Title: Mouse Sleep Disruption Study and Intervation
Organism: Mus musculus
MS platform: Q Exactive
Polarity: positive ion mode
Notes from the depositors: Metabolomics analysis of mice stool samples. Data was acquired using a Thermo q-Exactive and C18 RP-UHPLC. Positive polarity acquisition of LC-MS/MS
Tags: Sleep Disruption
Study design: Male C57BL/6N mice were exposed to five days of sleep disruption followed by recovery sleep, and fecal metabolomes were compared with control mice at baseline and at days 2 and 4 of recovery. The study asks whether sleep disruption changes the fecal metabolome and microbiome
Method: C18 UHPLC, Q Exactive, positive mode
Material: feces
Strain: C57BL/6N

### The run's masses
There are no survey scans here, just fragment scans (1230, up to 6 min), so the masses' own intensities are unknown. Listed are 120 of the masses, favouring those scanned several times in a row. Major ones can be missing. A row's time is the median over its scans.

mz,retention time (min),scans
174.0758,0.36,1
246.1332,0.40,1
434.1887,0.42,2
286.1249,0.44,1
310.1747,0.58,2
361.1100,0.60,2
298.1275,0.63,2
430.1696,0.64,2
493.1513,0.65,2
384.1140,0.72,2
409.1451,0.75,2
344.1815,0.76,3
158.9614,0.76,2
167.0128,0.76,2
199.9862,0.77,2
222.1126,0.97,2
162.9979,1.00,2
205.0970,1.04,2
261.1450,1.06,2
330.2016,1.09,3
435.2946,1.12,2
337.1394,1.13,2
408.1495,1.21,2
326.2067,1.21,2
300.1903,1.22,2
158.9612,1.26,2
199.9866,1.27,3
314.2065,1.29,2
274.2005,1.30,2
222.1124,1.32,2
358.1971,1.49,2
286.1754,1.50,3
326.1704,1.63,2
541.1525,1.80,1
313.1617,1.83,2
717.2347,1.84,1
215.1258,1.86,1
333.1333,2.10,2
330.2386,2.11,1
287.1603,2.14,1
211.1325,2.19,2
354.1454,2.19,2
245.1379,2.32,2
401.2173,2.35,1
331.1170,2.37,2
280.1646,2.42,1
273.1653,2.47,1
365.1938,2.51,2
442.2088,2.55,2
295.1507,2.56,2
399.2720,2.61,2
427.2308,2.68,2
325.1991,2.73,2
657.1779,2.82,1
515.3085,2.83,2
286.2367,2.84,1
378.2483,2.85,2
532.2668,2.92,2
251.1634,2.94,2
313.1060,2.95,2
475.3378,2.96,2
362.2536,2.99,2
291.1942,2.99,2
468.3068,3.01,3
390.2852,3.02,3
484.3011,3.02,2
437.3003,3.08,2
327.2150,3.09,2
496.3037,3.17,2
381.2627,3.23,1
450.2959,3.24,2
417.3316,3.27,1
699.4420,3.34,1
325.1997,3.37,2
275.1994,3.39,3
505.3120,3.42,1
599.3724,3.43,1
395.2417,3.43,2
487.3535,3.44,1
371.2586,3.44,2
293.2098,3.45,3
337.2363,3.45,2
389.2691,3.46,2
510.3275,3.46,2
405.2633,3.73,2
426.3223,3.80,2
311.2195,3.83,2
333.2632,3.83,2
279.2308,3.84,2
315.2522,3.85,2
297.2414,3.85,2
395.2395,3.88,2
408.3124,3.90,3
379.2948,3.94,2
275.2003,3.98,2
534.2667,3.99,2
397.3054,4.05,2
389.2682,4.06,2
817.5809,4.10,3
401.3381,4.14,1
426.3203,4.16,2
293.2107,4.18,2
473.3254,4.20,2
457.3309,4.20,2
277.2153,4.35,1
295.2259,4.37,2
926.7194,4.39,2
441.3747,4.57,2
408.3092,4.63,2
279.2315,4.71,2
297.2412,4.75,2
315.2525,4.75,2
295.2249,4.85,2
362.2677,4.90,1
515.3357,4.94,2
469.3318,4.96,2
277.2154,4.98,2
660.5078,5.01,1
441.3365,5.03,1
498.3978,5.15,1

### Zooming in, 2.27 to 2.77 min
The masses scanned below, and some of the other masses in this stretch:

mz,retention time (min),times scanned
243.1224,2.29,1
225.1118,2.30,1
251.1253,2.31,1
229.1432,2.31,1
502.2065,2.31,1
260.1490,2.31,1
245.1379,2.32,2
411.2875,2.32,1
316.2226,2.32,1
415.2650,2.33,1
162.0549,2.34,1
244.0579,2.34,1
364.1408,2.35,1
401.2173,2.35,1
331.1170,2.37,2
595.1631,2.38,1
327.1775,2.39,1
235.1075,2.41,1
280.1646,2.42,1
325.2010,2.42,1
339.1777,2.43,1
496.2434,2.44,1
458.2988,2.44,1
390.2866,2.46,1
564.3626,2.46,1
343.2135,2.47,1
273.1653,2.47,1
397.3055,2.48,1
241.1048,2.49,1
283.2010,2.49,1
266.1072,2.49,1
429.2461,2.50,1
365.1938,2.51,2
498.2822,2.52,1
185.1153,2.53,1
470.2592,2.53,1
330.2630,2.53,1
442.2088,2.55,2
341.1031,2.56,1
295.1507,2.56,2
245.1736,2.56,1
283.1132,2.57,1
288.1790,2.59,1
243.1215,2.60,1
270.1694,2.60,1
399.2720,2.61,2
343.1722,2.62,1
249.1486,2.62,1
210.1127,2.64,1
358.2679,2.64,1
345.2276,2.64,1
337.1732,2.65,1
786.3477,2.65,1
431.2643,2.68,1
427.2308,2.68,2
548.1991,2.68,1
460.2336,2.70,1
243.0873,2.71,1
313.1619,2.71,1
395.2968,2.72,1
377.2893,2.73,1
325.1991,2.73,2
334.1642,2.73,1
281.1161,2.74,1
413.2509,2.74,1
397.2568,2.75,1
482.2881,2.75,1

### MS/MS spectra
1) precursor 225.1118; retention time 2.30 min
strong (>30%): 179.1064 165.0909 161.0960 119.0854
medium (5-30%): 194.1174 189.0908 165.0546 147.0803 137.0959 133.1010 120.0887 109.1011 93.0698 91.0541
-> Composition C12H17O4+; not identified further.
Annotated peaks: 91.0541 C7H7+ | 93.0698 C7H9+ | 109.1011 C8H13+ | 119.0854 C9H11+ | 133.1010 C10H13+ | 137.0959 C9H13O+ | 147.0803 C10H11O+ | 161.0960 C11H13O+ | 165.0546 C9H9O3+ | 165.0909 C10H13O2+ | 179.1064 C11H15O2+ | 189.0908 C12H13O2+

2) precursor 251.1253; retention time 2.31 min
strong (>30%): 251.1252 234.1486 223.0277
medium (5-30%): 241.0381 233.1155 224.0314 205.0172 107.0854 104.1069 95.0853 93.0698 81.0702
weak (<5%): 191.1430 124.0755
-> Tentative composition C12H20NaO4+. This scan alone may not settle the call. Some main peaks are unassigned, so the spectrum may be mixed.

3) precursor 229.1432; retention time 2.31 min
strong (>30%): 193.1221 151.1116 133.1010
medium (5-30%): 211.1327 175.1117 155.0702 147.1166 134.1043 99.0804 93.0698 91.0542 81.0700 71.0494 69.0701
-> Ion C12H21O4+, likely [M+H]+ of C12H20O4; structure open.
Structure candidates for C12H20O4 [M+H]+, most likely first: 11-hydroxy-9,10-dihydrojasmonic acid, CC(O)CCCC1C(=O)CCC1CC(=O)O, p=9% | 12-hydroxy-9,10-dihydrojasmonic acid, O=C(O)CC1CCC(=O)C1CCCCCO, p=6% | CCC(O)CCC1C(=O)CCC1CC(=O)O (in silico), p=3% | other, p=82%
Annotated peaks: 69.0701 C5H9+ | 71.0494 C4H7O+ | 81.0700 C6H9+ | 91.0542 C7H7+ | 93.0698 C7H9+ | 99.0804 C6H11O+ | 133.1010 C10H13+ | 147.1166 C11H15+ | 151.1116 C10H15O+ | 155.0702 C8H11O3+ | 175.1117 C12H15O+ | 193.1221 C12H17O2+ | 211.1327 C12H19O3+

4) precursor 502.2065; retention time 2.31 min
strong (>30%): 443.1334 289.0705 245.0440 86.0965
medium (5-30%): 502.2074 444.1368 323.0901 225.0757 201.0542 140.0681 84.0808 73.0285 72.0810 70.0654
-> Precursor loses C3H9N to 443.1334. Formula candidates: C26H32NO9+ 0.70. Assuming C26H32NO9+: assigned product ions: 443.1334 C23H23O9+, 323.0901 C19H15O5+, 289.0705 C15H13O6+, 245.0440 C13H9O5+, 225.0757 C11H13O5+, 201.0542 C12H9O3+, 73.0285 C3H5O2+. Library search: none.

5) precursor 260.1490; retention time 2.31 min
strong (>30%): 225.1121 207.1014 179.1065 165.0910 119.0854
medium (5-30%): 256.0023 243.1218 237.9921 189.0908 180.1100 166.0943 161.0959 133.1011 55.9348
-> Composition C12H22NO5+; not identified further.
Annotated peaks: 119.0854 C9H11+ | 133.1011 C10H13+ | 161.0959 C11H13O+ | 165.0910 C10H13O2+ | 179.1065 C11H15O2+ | 189.0908 C12H13O2+ | 207.1014 C12H15O3+ | 225.1121 C12H17O4+ | 243.1218 C12H19O5+

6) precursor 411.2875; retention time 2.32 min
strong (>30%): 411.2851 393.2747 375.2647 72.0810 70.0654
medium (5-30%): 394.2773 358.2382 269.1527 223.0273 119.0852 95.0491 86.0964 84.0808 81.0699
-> Ion C22H39N2O5+, likely [M+H]+ of C22H38N2O5; structure open.
Annotated peaks: 70.0654 C4H8N+ | 72.0810 C4H10N+ | 81.0699 C6H9+ | 84.0808 C5H10N+ | 86.0964 C5H12N+ | 95.0491 C6H7O+ | 119.0852 C9H11+ | 358.2382 C22H32NO3+ | 375.2647 C22H35N2O3+ | 393.2747 C22H37N2O4+ | 411.2851 precursor

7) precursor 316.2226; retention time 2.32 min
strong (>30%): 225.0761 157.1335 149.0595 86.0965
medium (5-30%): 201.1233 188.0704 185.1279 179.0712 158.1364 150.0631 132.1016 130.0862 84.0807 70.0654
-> Ion C15H30N3O4+, likely [M+H]+ of C15H29N3O4; structure open.
Structure candidates for C15H29N3O4 [M+H]+, most likely first: Ala-Leu-Leu, CC(C)CC(NC(=O)C(CC(C)C)NC(=O)C(C)N)C(=O)O, p=12% | Ala-Leu-Ile, CCC(C)C(NC(=O)C(CC(C)C)NC(=O)C(C)N)C(=O)O, p=5% | Ala-Ile-Ile, CCC(C)C(NC(=O)C(NC(=O)C(C)N)C(C)CC)C(=O)O, p=4% | Ala-Ile-Leu, CCC(C)C(NC(=O)C(C)N)C(=O)NC(CC(C)C)C(=O)O, p=4% | other, p=75%
Annotated peaks: 70.0654 C4H8N+ | 84.0807 C5H10N+ | 86.0965 C5H12N+ | 130.0862 C6H12NO2+ | 132.1016 C6H14NO2+ | 149.0595 C9H9O2+ | 157.1335 C8H17N2O+ | 185.1279 C9H17N2O2+ | 201.1233 C9H17N2O3+

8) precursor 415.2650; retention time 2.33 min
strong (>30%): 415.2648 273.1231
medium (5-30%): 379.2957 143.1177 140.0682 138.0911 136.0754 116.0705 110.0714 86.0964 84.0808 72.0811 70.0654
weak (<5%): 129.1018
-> Low-mass fragments fit 116.0705 C5H10NO2+, 86.0964 C5H12N+, 84.0808 C5H10N+, 72.0811 C4H10N+, 70.0654 C4H8N+. Possible markers: 86.0964 (leucine or isoleucine immonium), 84.0808 (lysine or pipecolate immonium), 70.0654 (proline immonium). No confident formula. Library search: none.

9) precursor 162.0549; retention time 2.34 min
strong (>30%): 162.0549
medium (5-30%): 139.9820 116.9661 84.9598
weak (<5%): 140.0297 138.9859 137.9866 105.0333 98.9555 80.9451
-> Composition C9H8NO2+; not identified further. This scan alone may not settle the call.

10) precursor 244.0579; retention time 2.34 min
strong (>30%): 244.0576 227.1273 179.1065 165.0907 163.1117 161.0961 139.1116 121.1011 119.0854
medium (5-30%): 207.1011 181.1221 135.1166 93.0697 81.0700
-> Tentative composition C11H11NNaO4+. This ion alone may not settle the call. Some main peaks are unassigned, so the spectrum may be mixed.

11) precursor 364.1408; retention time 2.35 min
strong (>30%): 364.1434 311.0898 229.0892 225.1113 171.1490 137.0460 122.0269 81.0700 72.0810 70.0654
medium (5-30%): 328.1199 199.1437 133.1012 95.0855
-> Precursor loses 2 H2O to 328.1199. Low-mass fragments fit 133.1012 C10H13+, 95.0855 C7H11+, 81.0700 C6H9+, 72.0810 C4H10N+, 70.0654 C4H8N+. Possible markers: 70.0654 (proline immonium). No confident formula. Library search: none.

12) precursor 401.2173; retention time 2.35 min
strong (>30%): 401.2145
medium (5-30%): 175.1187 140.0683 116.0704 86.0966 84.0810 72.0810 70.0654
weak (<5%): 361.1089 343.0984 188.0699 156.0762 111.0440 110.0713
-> Low-mass fragments fit 156.0762 C6H10N3O2+, 116.0704 C5H10NO2+, 111.0440 C6H7O2+, 86.0966 C5H12N+, 84.0810 C5H10N+, 72.0810 C4H10N+, 70.0654 C4H8N+. Possible markers: 86.0966 (leucine or isoleucine immonium), 84.0810 (lysine or pipecolate immonium), 70.0654 (proline immonium). Formula candidates: C21H29N4O4+ 0.19. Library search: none.

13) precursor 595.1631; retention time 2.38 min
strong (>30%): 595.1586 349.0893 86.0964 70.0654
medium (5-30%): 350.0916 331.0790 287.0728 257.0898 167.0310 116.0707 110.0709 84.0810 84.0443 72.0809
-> Low-mass fragments fit 116.0707 C5H10NO2+, 110.0709 C5H8N3+, 86.0964 C5H12N+, 84.0810 C5H10N+, 84.0443 C4H6NO+, 72.0809 C4H10N+, 70.0654 C4H8N+. Possible markers: 86.0964 (leucine or isoleucine immonium), 70.0654 (proline immonium). No confident formula. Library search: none.

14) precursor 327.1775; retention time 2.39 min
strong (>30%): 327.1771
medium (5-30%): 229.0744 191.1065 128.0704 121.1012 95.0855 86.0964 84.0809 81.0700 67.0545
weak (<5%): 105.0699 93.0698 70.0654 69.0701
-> Low-mass fragments fit 105.0699 C8H9+, 95.0855 C7H11+, 93.0698 C7H9+, 86.0964 C5H12N+, 84.0809 C5H10N+, 81.0700 C6H9+, 70.0654 C4H8N+, 69.0701 C5H9+, 67.0545 C5H7+. Possible markers: 86.0964 (leucine or isoleucine immonium), 84.0809 (lysine or pipecolate immonium), 70.0654 (proline immonium). No confident formula. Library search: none.

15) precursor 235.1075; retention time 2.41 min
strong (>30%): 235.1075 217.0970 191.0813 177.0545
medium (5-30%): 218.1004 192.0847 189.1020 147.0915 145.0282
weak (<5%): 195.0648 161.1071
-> Composition C12H15N2O3+; not identified further.
Annotated peaks: 145.0282 C9H5O2+ | 147.0915 C9H11N2+ | 161.1071 C10H13N2+ | 177.0545 C10H9O3+ | 189.1020 C11H13N2O+ | 191.0813 C10H11N2O2+ | 217.0970 C12H13N2O2+ | 235.1075 precursor

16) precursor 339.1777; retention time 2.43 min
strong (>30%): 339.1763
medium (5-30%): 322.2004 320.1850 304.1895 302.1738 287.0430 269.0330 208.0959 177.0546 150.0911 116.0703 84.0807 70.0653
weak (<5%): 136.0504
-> Low-mass fragments fit 116.0703 C5H10NO2+, 84.0807 C5H10N+, 70.0653 C4H8N+. Possible markers: 84.0807 (lysine or pipecolate immonium), 70.0653 (proline immonium). No confident formula. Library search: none.

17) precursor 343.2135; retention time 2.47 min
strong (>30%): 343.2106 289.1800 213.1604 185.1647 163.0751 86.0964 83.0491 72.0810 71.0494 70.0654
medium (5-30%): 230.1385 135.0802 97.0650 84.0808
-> Low-mass fragments fit 97.0650 C6H9O+, 86.0964 C5H12N+, 84.0808 C5H10N+, 72.0810 C4H10N+, 71.0494 C4H7O+, 70.0654 C4H8N+. Possible markers: 86.0964 (leucine or isoleucine immonium), 84.0808 (lysine or pipecolate immonium), 70.0654 (proline immonium). Formula candidates: C17H32N2O3P+ 0.11. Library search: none.

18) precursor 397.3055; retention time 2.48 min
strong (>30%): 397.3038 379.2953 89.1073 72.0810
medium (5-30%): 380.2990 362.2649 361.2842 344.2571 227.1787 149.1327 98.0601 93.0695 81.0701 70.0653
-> Ion C22H41N2O4+, likely [M+H]+ of C22H40N2O4; structure open.
Annotated peaks: 70.0653 C4H8N+ | 72.0810 C4H10N+ | 81.0701 C6H9+ | 89.1073 C4H13N2+ | 93.0695 C7H9+ | 98.0601 C5H8NO+ | 149.1327 C11H17+ | 344.2571 C22H34NO2+ | 361.2842 C22H37N2O2+ | 379.2953 C22H39N2O3+ | 397.3038 precursor

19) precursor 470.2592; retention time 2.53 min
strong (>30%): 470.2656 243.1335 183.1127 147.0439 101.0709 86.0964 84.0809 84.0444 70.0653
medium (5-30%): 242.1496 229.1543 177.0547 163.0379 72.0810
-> Tentative composition C21H36N5O7+. This ion alone may not settle the call.
Annotated peaks: 70.0653 C4H8N+ | 72.0810 C4H10N+ | 84.0444 C4H6NO+ | 84.0809 C5H10N+ | 86.0964 C5H12N+ | 101.0709 C4H9N2O+ | 147.0439 C9H7O2+ | 163.0379 C9H7O3+ | 177.0547 C10H9O3+ | 183.1127 C9H15N2O2+ | 229.1543 C11H21N2O3+ | 242.1496 C11H20N3O3+ | 243.1335 C11H19N2O4+ | 470.2656 precursor

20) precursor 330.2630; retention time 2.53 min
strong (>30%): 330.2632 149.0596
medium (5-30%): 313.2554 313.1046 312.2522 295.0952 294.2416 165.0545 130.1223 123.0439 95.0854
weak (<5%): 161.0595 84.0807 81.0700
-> Ion C18H36NO4+, likely [M+H]+ of C18H35NO4; structure open.
Annotated peaks: 81.0700 C6H9+ | 84.0807 C5H10N+ | 95.0854 C7H11+ | 123.0439 C7H7O2+ | 130.1223 C7H16NO+ | 149.0596 C9H9O2+ | 294.2416 C18H32NO2+ | 312.2522 C18H34NO3+ | 330.2632 precursor

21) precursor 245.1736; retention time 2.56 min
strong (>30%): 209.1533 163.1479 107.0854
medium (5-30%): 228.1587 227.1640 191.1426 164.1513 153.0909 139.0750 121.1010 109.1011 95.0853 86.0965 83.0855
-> Precursor loses H2O to 227.1640, 2 H2O to 209.1533, 3 H2O to 191.1426. Low-mass fragments fit 109.1011 C8H13+, 95.0853 C7H11+, 86.0965 C5H12N+, 83.0855 C6H11+. No confident formula. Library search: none.

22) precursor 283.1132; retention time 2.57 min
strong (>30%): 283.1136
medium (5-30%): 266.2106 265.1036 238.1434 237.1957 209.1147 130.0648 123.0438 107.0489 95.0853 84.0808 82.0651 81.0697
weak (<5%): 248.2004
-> Precursor loses H2O to 265.1036. Low-mass fragments fit 95.0853 C7H11+, 82.0651 C5H8N+, 81.0697 C6H9+. No confident formula. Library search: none.

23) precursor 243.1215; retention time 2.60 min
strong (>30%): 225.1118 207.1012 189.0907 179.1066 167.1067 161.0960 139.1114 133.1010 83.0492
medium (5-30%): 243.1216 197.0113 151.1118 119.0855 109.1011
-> Formula only (level 4): ion C12H19O5+; adduct uncertain.
Annotated peaks: 83.0492 C5H7O+ | 109.1011 C8H13+ | 119.0855 C9H11+ | 133.1010 C10H13+ | 139.1114 C9H15O+ | 151.1118 C10H15O+ | 161.0960 C11H13O+ | 167.1067 C10H15O2+ | 179.1066 C11H15O2+ | 189.0907 C12H13O2+ | 207.1012 C12H15O3+ | 225.1118 C12H17O4+ | 243.1216 precursor

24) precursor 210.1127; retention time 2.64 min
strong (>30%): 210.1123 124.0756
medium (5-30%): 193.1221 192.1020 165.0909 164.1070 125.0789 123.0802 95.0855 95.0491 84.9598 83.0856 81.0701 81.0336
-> Composition C11H16NO3+; not identified further.
Annotated peaks: 81.0336 C5H5O+ | 81.0701 C6H9+ | 83.0856 C6H11+ | 95.0491 C6H7O+ | 95.0855 C7H11+ | 123.0802 C8H11O+ | 124.0756 C7H10NO+ | 164.1070 C10H14NO+ | 165.0909 C10H13O2+ | 192.1020 C11H14NO2+ | 210.1123 precursor

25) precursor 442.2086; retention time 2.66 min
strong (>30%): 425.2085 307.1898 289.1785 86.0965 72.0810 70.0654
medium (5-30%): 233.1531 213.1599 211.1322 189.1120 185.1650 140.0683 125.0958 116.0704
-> Low-mass fragments fit 116.0704 C5H10NO2+, 86.0965 C5H12N+, 72.0810 C4H10N+, 70.0654 C4H8N+. Possible markers: 86.0965 (leucine or isoleucine immonium), 70.0654 (proline immonium). No confident formula. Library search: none.

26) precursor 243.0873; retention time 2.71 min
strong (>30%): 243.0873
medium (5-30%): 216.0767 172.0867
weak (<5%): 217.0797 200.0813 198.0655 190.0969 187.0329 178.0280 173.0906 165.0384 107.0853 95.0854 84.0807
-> [M+H]+, C12H10N4O2, Cc1cc2nc3[nH]c(=O)[nH]c(=O)c3nc2cc1C, lumichrome [level 2].
Annotated peaks: 172.0867 C10H10N3+ | 198.0655 C11H8N3O+ | 200.0813 C11H10N3O+ | 216.0767 C11H10N3O2+ | 243.0873 precursor

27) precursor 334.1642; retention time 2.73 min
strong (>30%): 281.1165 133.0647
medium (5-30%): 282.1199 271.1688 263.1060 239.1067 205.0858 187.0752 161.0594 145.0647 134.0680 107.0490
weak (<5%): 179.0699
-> Ion C18H24NO5+, likely [M+NH4]+ of C18H20O5; structure open.
Annotated peaks: 107.0490 C7H7O+ | 133.0647 C9H9O+ | 145.0647 C10H9O+ | 161.0594 C10H9O2+ | 179.0699 C10H11O3+ | 187.0752 C12H11O2+ | 205.0858 C12H13O3+ | 239.1067 C16H15O2+ | 263.1060 C18H15O2+ | 281.1165 C18H17O3+

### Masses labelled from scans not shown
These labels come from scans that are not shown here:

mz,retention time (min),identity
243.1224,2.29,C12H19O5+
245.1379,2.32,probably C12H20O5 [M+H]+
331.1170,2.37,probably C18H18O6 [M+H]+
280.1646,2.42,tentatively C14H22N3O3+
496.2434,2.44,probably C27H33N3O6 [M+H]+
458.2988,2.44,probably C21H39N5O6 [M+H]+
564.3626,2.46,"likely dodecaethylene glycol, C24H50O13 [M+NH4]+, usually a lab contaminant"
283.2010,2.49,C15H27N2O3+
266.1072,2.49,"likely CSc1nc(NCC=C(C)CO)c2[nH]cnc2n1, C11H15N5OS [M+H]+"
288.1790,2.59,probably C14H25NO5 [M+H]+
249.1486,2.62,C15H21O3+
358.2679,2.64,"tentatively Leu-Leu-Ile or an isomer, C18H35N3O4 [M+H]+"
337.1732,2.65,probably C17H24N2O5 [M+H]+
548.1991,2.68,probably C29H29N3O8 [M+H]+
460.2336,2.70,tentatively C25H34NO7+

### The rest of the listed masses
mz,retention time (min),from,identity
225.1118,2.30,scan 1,C12H17O4+
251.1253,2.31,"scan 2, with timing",probably [M+Na]+ of the molecule that gives 229.1432 (C12H20O4)
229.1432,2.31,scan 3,probably C12H20O4 [M+H]+
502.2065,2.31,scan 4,not assigned
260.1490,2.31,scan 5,C12H22NO5+
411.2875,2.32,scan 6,probably C22H38N2O5 [M+H]+
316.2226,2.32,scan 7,probably C15H29N3O4 [M+H]+
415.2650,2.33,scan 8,not assigned
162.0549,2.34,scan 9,probably C9H8NO2+
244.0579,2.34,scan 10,tentatively C11H11NNaO4+ (the spectrum may be mixed)
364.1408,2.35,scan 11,not assigned
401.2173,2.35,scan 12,not assigned
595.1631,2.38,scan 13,not assigned
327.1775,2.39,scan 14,not assigned
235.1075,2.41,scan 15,C12H15N2O3+
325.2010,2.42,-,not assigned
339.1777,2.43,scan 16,not assigned
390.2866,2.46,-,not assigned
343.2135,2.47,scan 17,not assigned
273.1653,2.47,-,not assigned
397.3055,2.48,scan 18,probably C22H40N2O4 [M+H]+
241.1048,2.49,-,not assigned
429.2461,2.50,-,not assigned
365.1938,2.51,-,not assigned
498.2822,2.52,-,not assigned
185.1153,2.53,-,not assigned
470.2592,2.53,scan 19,tentatively C21H36N5O7+
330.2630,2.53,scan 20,probably C18H35NO4 [M+H]+
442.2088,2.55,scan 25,not assigned
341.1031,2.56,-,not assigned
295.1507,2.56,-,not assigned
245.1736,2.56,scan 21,not assigned
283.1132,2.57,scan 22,not assigned
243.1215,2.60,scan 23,C12H19O5+
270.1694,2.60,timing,probably [M+H-H2O]+ of the molecule that gives 288.1790 (C14H25NO5)
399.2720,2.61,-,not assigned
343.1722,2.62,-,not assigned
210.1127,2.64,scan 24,C11H16NO3+
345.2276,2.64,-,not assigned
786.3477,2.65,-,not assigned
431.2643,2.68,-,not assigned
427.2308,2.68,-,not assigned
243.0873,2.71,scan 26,"putatively lumichrome, C12H10N4O2 [M+H]+"
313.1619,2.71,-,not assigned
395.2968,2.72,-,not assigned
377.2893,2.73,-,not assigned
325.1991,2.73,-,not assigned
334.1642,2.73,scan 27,probably C18H20O5 [M+NH4]+
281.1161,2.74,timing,probably [M+H-2H2O]+ of the molecule that gives 334.1642 (C18H20O5)
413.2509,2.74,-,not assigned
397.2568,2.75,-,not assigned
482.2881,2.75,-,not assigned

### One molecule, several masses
- At 2.31 min, 2 masses probably come from one molecule, C12H20O4: 229.1432 [M+H]+ and 251.1253 [M+Na]+.
- At 2.59 min, 2 masses probably come from one molecule, C14H25NO5: 288.1790 [M+H]+ and 270.1694 [M+H-H2O]+.
- At 2.73 min, 2 masses probably come from one molecule, C18H20O5: 334.1642 [M+NH4]+ and 281.1161 [M+H-2H2O]+.